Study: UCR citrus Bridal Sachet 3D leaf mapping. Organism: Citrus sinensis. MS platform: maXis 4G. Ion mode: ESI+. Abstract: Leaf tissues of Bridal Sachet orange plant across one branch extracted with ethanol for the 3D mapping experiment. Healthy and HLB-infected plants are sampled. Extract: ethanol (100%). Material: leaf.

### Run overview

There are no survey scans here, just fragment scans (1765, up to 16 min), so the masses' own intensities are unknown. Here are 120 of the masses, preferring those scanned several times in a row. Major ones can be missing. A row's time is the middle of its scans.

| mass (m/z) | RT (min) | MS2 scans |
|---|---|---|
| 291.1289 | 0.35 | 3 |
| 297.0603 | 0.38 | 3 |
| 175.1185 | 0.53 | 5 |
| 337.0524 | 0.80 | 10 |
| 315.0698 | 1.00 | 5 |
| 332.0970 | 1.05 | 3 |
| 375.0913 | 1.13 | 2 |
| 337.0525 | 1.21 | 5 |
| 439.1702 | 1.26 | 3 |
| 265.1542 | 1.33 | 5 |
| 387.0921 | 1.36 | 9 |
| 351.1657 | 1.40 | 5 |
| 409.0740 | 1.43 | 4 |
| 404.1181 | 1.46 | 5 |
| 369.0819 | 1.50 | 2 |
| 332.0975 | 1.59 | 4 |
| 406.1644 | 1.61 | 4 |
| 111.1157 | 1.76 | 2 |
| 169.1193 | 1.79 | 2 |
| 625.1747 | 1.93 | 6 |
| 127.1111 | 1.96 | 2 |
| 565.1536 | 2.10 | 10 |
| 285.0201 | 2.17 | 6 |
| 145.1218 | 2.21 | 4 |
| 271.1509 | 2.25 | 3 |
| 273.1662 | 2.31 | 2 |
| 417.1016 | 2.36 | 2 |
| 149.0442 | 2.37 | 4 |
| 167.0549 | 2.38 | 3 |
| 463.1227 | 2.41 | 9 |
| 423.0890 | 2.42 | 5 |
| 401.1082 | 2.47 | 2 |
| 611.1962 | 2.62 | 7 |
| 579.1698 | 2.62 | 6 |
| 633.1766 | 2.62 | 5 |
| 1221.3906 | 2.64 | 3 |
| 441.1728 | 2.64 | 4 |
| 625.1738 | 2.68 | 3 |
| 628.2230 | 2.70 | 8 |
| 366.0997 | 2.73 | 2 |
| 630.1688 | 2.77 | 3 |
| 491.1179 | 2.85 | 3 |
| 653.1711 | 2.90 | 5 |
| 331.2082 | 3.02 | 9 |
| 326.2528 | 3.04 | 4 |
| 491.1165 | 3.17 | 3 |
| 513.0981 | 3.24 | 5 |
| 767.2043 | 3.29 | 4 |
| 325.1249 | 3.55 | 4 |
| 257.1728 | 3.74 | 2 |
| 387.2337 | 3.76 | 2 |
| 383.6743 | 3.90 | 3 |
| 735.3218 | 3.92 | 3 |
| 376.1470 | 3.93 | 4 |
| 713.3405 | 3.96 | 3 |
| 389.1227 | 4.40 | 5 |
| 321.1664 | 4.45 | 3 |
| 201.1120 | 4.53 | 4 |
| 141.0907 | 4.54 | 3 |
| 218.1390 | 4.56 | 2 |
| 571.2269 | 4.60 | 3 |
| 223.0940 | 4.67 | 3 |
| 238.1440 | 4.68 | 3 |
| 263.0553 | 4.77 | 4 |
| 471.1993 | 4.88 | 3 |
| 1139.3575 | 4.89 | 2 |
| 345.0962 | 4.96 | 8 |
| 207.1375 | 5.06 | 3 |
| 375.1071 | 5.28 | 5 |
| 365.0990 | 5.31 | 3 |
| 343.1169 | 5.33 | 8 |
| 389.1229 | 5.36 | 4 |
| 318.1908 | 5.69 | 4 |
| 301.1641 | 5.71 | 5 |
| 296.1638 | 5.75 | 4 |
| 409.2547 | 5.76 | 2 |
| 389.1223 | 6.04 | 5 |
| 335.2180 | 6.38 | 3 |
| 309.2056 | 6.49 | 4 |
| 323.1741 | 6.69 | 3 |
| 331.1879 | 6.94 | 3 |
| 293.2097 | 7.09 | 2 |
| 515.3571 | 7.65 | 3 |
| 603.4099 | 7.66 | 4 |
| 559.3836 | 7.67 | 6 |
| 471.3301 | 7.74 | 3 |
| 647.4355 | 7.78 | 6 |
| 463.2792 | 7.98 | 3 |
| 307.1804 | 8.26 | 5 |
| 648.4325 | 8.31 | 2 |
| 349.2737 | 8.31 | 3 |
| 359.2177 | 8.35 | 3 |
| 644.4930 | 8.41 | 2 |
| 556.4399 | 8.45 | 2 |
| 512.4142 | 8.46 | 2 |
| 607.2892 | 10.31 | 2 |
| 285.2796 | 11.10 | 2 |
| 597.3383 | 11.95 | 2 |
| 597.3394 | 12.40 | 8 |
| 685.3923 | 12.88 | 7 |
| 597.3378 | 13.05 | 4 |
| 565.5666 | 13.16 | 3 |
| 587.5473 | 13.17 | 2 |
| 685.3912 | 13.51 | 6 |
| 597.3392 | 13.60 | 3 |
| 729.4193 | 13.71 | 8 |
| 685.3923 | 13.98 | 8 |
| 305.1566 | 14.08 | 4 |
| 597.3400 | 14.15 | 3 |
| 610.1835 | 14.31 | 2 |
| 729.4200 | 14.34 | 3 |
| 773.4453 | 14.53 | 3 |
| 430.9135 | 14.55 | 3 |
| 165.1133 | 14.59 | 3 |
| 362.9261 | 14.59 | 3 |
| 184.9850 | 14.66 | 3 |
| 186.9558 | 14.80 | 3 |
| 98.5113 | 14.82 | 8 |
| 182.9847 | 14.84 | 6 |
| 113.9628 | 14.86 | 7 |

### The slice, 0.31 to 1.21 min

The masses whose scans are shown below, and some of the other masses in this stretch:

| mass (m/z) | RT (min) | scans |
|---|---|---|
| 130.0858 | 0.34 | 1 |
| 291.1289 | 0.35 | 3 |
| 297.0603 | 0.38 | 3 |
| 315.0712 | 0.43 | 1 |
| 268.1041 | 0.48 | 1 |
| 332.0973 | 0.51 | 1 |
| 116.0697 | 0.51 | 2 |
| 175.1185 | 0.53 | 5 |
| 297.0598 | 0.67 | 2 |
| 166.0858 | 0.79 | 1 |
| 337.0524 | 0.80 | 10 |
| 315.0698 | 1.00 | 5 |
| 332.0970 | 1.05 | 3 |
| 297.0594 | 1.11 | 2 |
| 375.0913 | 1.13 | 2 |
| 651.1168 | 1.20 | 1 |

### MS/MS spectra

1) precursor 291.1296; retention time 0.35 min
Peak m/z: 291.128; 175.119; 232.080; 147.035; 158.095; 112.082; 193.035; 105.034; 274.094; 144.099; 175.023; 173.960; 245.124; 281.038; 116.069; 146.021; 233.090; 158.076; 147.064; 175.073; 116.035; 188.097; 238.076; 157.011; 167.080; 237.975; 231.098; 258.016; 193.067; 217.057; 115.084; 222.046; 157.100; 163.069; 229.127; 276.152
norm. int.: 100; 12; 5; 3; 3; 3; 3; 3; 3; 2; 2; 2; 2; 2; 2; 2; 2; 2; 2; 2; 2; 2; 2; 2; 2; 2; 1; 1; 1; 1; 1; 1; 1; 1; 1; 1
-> Likely formula C10H18N4O6 ([M+H]+, ion C10H19N4O6+). This scan alone may not settle the call. Confidence 0.74.
Fragment ions:
- m/z 291.128 C10H19N4O6+ precursor
- m/z 245.124 C9H17N4O4+ (CH2O2 lost)
- m/z 232.080 C9H14NO6+ (CH5N3 lost)
- m/z 231.098 C9H15N2O5+ (CH4N2O lost)
- m/z 229.127 C9H17N4O3+ (CH2O3 lost)
- m/z 217.057 C6H9N4O5+ (C4H10O lost)
- m/z 193.035 C7H5N4O3+
- m/z 175.119 C6H15N4O2+ (C4H4O4 lost)
- m/z 175.023 C6H7O6+ (C4H12N4 lost)
- m/z 167.080 C8H11N2O2+ (C2H8N2O4 lost)
- m/z 147.064 C6H11O4+ (C4H8N4O2 lost)
- m/z 116.035 C4H6NO3+ (C6H13N3O3 lost)
- m/z 105.034 C7H5O+
Structure candidates for C10H18N4O6 [M+H]+, most likely first:
- 14% NC(N)=NCCCC(NC(CC(=O)O)C(=O)O)C(=O)O
- 6% Argininosuccinic acid, N=C(NCCCC(N)C(=O)O)NC(CC(=O)O)C(=O)O
- 4% N2-(3-Carboxy-2-hydroxy-1-oxopropyl)arginine, N=C(N)NCCCC(NC(=O)C(O)CC(=O)O)C(=O)O
- 3% N=C(N)NCCCC(NC(=O)CC(O)C(=O)O)C(=O)O
- 73% something else

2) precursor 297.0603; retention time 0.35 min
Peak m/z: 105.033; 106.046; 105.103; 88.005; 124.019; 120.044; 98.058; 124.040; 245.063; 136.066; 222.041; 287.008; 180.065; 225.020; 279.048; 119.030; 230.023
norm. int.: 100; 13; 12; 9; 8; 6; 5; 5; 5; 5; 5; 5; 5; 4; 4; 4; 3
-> Candidate ion formulas, none certain: C10H13F3N2O3P+ 0.17. Low-mass fragments fit 105.103 C4H13N2O+.

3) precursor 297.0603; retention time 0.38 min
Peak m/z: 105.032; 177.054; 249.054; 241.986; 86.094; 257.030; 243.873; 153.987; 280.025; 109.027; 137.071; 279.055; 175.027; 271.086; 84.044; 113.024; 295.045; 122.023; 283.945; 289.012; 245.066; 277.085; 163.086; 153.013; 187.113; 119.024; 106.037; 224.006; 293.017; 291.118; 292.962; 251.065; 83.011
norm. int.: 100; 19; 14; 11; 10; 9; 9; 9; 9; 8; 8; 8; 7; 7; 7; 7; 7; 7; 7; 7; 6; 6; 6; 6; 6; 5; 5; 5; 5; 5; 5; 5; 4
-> Low-mass fragments fit 113.024 C5H5O3+, 84.044 C4H6NO+.

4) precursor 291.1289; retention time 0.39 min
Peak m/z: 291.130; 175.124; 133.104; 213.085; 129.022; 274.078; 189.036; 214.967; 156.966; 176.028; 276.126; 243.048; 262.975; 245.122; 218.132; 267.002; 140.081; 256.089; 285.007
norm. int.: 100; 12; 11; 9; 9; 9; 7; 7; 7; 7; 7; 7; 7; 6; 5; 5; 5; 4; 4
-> Best ion formula, uncertain: C10H19N4O6+. This scan alone may not settle the call.

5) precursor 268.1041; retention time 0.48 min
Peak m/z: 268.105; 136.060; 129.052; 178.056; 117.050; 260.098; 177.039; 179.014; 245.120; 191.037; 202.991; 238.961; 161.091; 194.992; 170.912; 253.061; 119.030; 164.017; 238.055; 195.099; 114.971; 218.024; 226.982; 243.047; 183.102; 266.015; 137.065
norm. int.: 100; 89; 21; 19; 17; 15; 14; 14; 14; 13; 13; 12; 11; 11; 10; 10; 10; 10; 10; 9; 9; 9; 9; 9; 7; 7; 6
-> Likely formula C10H13N5O4 ([M+H]+, ion C10H14N5O4+).

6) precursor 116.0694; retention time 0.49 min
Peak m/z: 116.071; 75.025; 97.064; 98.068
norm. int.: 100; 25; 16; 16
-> Best ion formula, uncertain: C5H10NO2+. This scan alone may not settle the call.

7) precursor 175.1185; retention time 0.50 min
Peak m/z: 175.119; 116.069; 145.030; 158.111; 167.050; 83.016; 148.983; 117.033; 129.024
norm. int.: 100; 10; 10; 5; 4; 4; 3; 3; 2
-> Composition C6H15N4O2+; not identified further. This scan alone may not settle the call.

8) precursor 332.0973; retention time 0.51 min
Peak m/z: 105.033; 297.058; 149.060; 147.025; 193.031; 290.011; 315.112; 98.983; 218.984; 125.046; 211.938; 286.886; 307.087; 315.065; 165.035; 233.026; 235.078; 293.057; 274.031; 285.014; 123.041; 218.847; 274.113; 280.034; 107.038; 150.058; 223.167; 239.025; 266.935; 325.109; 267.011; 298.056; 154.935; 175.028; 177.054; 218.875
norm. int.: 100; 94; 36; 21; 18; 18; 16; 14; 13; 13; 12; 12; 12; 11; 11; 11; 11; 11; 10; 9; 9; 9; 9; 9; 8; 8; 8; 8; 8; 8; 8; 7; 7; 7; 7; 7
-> Likely formula C13H14O9 ([M+NH4]+, ion C13H18NO9+). This scan alone may not settle the call. Confidence 0.93.
Fragment ions:
- m/z 298.056 C12H12NO8+
- m/z 297.058 C13H13O8+ (H2O + NH3 lost)
- m/z 233.026 C8H9O8+ (C5H9NO lost)
- m/z 177.054 C10H9O3+ (C3H9NO6 lost)
- m/z 149.060 C9H9O2+ (C4H9NO7 lost)
- m/z 105.033 C7H5O+
Structure candidates for C13H14O9 [M+NH4]+, most likely first:
- 45% 2-benzoyloxy-3,4,5-trihydroxyhexanedioic acid, O=C(OC(C(=O)O)C(O)C(O)C(O)C(=O)O)c1ccccc1
- 4% O=C(OC(C(O)C(=O)O)C(O)C(O)C(=O)O)c1ccccc1 (in silico)
- 51% something else

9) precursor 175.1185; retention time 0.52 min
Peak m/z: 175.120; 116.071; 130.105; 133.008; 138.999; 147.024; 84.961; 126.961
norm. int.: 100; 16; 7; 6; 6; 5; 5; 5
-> Tentatively Arginine, NC(N)=NCCCC(N)C(=O)O (C6H14N4O2, [M+H]+).

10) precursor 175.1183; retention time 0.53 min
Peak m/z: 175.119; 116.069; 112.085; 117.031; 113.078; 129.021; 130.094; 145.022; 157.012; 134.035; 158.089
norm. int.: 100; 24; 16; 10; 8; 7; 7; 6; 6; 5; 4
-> Tentatively Arginine, NC(N)=NCCCC(N)C(=O)O (C6H14N4O2, [M+H]+).

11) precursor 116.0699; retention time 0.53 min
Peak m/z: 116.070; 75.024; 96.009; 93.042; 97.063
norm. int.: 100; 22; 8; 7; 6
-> Best ion formula, uncertain: C5H10NO2+. May be an in-source fragment.

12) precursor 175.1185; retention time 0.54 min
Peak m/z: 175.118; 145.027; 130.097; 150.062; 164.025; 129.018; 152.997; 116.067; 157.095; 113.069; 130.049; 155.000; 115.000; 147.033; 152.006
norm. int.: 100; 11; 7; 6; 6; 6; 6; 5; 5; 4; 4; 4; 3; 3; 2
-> Composition C6H15N4O2+; not identified further. This scan alone may not settle the call.

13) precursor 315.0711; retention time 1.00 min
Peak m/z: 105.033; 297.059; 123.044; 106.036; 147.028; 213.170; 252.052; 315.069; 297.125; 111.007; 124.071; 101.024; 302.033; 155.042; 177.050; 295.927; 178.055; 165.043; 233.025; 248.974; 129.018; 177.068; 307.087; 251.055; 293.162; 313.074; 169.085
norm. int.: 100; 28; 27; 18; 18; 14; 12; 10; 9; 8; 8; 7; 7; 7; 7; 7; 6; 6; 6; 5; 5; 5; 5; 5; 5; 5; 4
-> Best ion formula, uncertain: C14H11N4O5+. This scan alone may not settle the call. Confidence 0.73.
Fragment ions:
- m/z 315.069 C14H11N4O5+ precursor
- m/z 297.059 C14H9N4O4+ (H2O lost)
- m/z 251.055 C13H7N4O2+ (CH2O2 + H2O lost)
- m/z 123.044 C7H7O2+ (C7H4N4O3 lost)
- m/z 111.007 C5H3O3+
- m/z 105.033 C7H5O+
- m/z 101.024 C4H5O3+

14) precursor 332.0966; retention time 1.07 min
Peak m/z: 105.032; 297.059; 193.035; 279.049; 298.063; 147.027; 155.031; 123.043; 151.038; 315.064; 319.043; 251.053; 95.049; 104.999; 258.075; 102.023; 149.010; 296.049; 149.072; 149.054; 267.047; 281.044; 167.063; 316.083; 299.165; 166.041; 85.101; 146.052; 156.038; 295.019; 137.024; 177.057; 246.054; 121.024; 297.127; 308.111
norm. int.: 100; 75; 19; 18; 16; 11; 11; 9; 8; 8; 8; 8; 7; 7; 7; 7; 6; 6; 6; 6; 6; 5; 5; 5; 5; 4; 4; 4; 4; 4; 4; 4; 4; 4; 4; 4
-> Likely formula C13H14O9 ([M+NH4]+, ion C13H18NO9+). This scan alone may not settle the call. Confidence 0.93.
Fragment ions:
- m/z 297.059 C13H13O8+ (H2O + NH3 lost)
- m/z 279.049 C13H11O7+ (2 H2O + NH3 lost)
- m/z 267.047 C12H11O7+
- m/z 251.053 C12H11O6+
- m/z 193.035 C6H9O7+ (C7H9NO2 lost)
- m/z 151.038 C8H7O3+ (C5H11NO6 lost)
- m/z 147.027 C5H7O5+ (C8H11NO4 lost)
- m/z 137.024 C7H5O3+ (C6H13NO6 lost)
- m/z 123.043 C7H7O2+
- m/z 105.032 C7H5O+
- m/z 95.049 C6H7O+
- m/z 85.101 C6H13+
Structure candidates for C13H14O9 [M+NH4]+, most likely first:
- 45% 2-benzoyloxy-3,4,5-trihydroxyhexanedioic acid, O=C(OC(C(=O)O)C(O)C(O)C(O)C(=O)O)c1ccccc1
- 4% O=C(OC(C(O)C(=O)O)C(O)C(O)C(=O)O)c1ccccc1 (in silico)
- 51% something else

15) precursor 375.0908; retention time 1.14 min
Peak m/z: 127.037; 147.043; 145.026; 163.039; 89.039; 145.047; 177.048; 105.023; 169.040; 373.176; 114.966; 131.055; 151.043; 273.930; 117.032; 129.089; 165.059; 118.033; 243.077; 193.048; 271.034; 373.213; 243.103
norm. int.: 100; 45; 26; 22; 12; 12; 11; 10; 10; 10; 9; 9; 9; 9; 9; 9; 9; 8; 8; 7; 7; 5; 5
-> Composition C15H19O11+; not identified further. This scan alone may not settle the call. Some main peaks are unassigned, so the spectrum may be mixed.

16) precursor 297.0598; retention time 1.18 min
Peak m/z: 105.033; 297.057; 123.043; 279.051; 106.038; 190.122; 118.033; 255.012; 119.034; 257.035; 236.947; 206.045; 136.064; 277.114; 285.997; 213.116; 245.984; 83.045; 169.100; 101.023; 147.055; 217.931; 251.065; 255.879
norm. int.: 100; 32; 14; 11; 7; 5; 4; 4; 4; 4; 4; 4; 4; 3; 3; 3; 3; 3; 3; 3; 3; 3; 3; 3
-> Appears at about the same time as scan 14, and together they fit one molecule, C13H14O9, as [M+NH4]+ there and [M+H-H2O]+ here. That would make the ion C13H13O8+.
Fragment ions:
- m/z 297.057 C13H13O8+ precursor
- m/z 279.051 C13H11O7+ (H2O lost)
- m/z 255.012 C10H7O8+ (C3H6 lost)
- m/z 123.043 C7H7O2+ (C6H6O6 lost)
- m/z 119.034 C4H7O4+ (C9H6O4 lost)
- m/z 105.033 C7H5O+ (C6H8O7 lost)
Structure candidates for C13H12O8 [M+H]+, most likely first:
- 8% 2-(2-benzoyloxy-2-oxoethyl)-2-hydroxybutanedioic acid, O=C(O)CC(O)(CC(=O)OC(=O)c1ccccc1)C(=O)O
- 5% 2-benzoyloxypropane-1,2,3-tricarboxylic acid, O=C(O)CC(CC(=O)O)(OC(=O)c1ccccc1)C(=O)O
- 87% something else

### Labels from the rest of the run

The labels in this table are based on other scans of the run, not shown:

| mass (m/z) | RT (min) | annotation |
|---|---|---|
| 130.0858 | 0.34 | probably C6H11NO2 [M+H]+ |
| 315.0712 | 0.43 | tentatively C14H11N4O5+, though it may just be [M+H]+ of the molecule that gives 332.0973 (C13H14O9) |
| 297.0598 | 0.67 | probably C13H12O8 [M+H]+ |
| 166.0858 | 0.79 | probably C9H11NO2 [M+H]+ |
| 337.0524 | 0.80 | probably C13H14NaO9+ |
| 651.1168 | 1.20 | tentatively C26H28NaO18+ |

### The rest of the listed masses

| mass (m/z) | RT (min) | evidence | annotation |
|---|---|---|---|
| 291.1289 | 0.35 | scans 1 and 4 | probably C10H18N4O6 [M+H]+ |
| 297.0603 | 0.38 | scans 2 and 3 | unknown |
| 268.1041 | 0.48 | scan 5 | probably C10H13N5O4 [M+H]+ |
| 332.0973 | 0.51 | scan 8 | probably C13H14O9 [M+NH4]+ |
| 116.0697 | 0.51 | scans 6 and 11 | tentatively C5H10NO2+ |
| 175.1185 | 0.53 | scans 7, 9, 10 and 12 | tentatively Arginine, C6H14N4O2 [M+H]+ |
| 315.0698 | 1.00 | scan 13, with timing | tentatively C14H11N4O5+, though it may just be [M+H]+ of the molecule that gives 332.0970 (C13H14O9) |
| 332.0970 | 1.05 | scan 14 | probably C13H14O9 [M+NH4]+ |
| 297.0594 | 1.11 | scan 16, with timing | probably [M+H-H2O]+ of the molecule that gives 332.0970 (C13H14O9) |
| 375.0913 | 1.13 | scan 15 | probably C15H19O11+ (the spectrum may be mixed) |

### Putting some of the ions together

- At 1.05 min, 2 masses probably come from one molecule, C13H14O9: 332.0970 [M+NH4]+ and 297.0594 [M+H-H2O]+.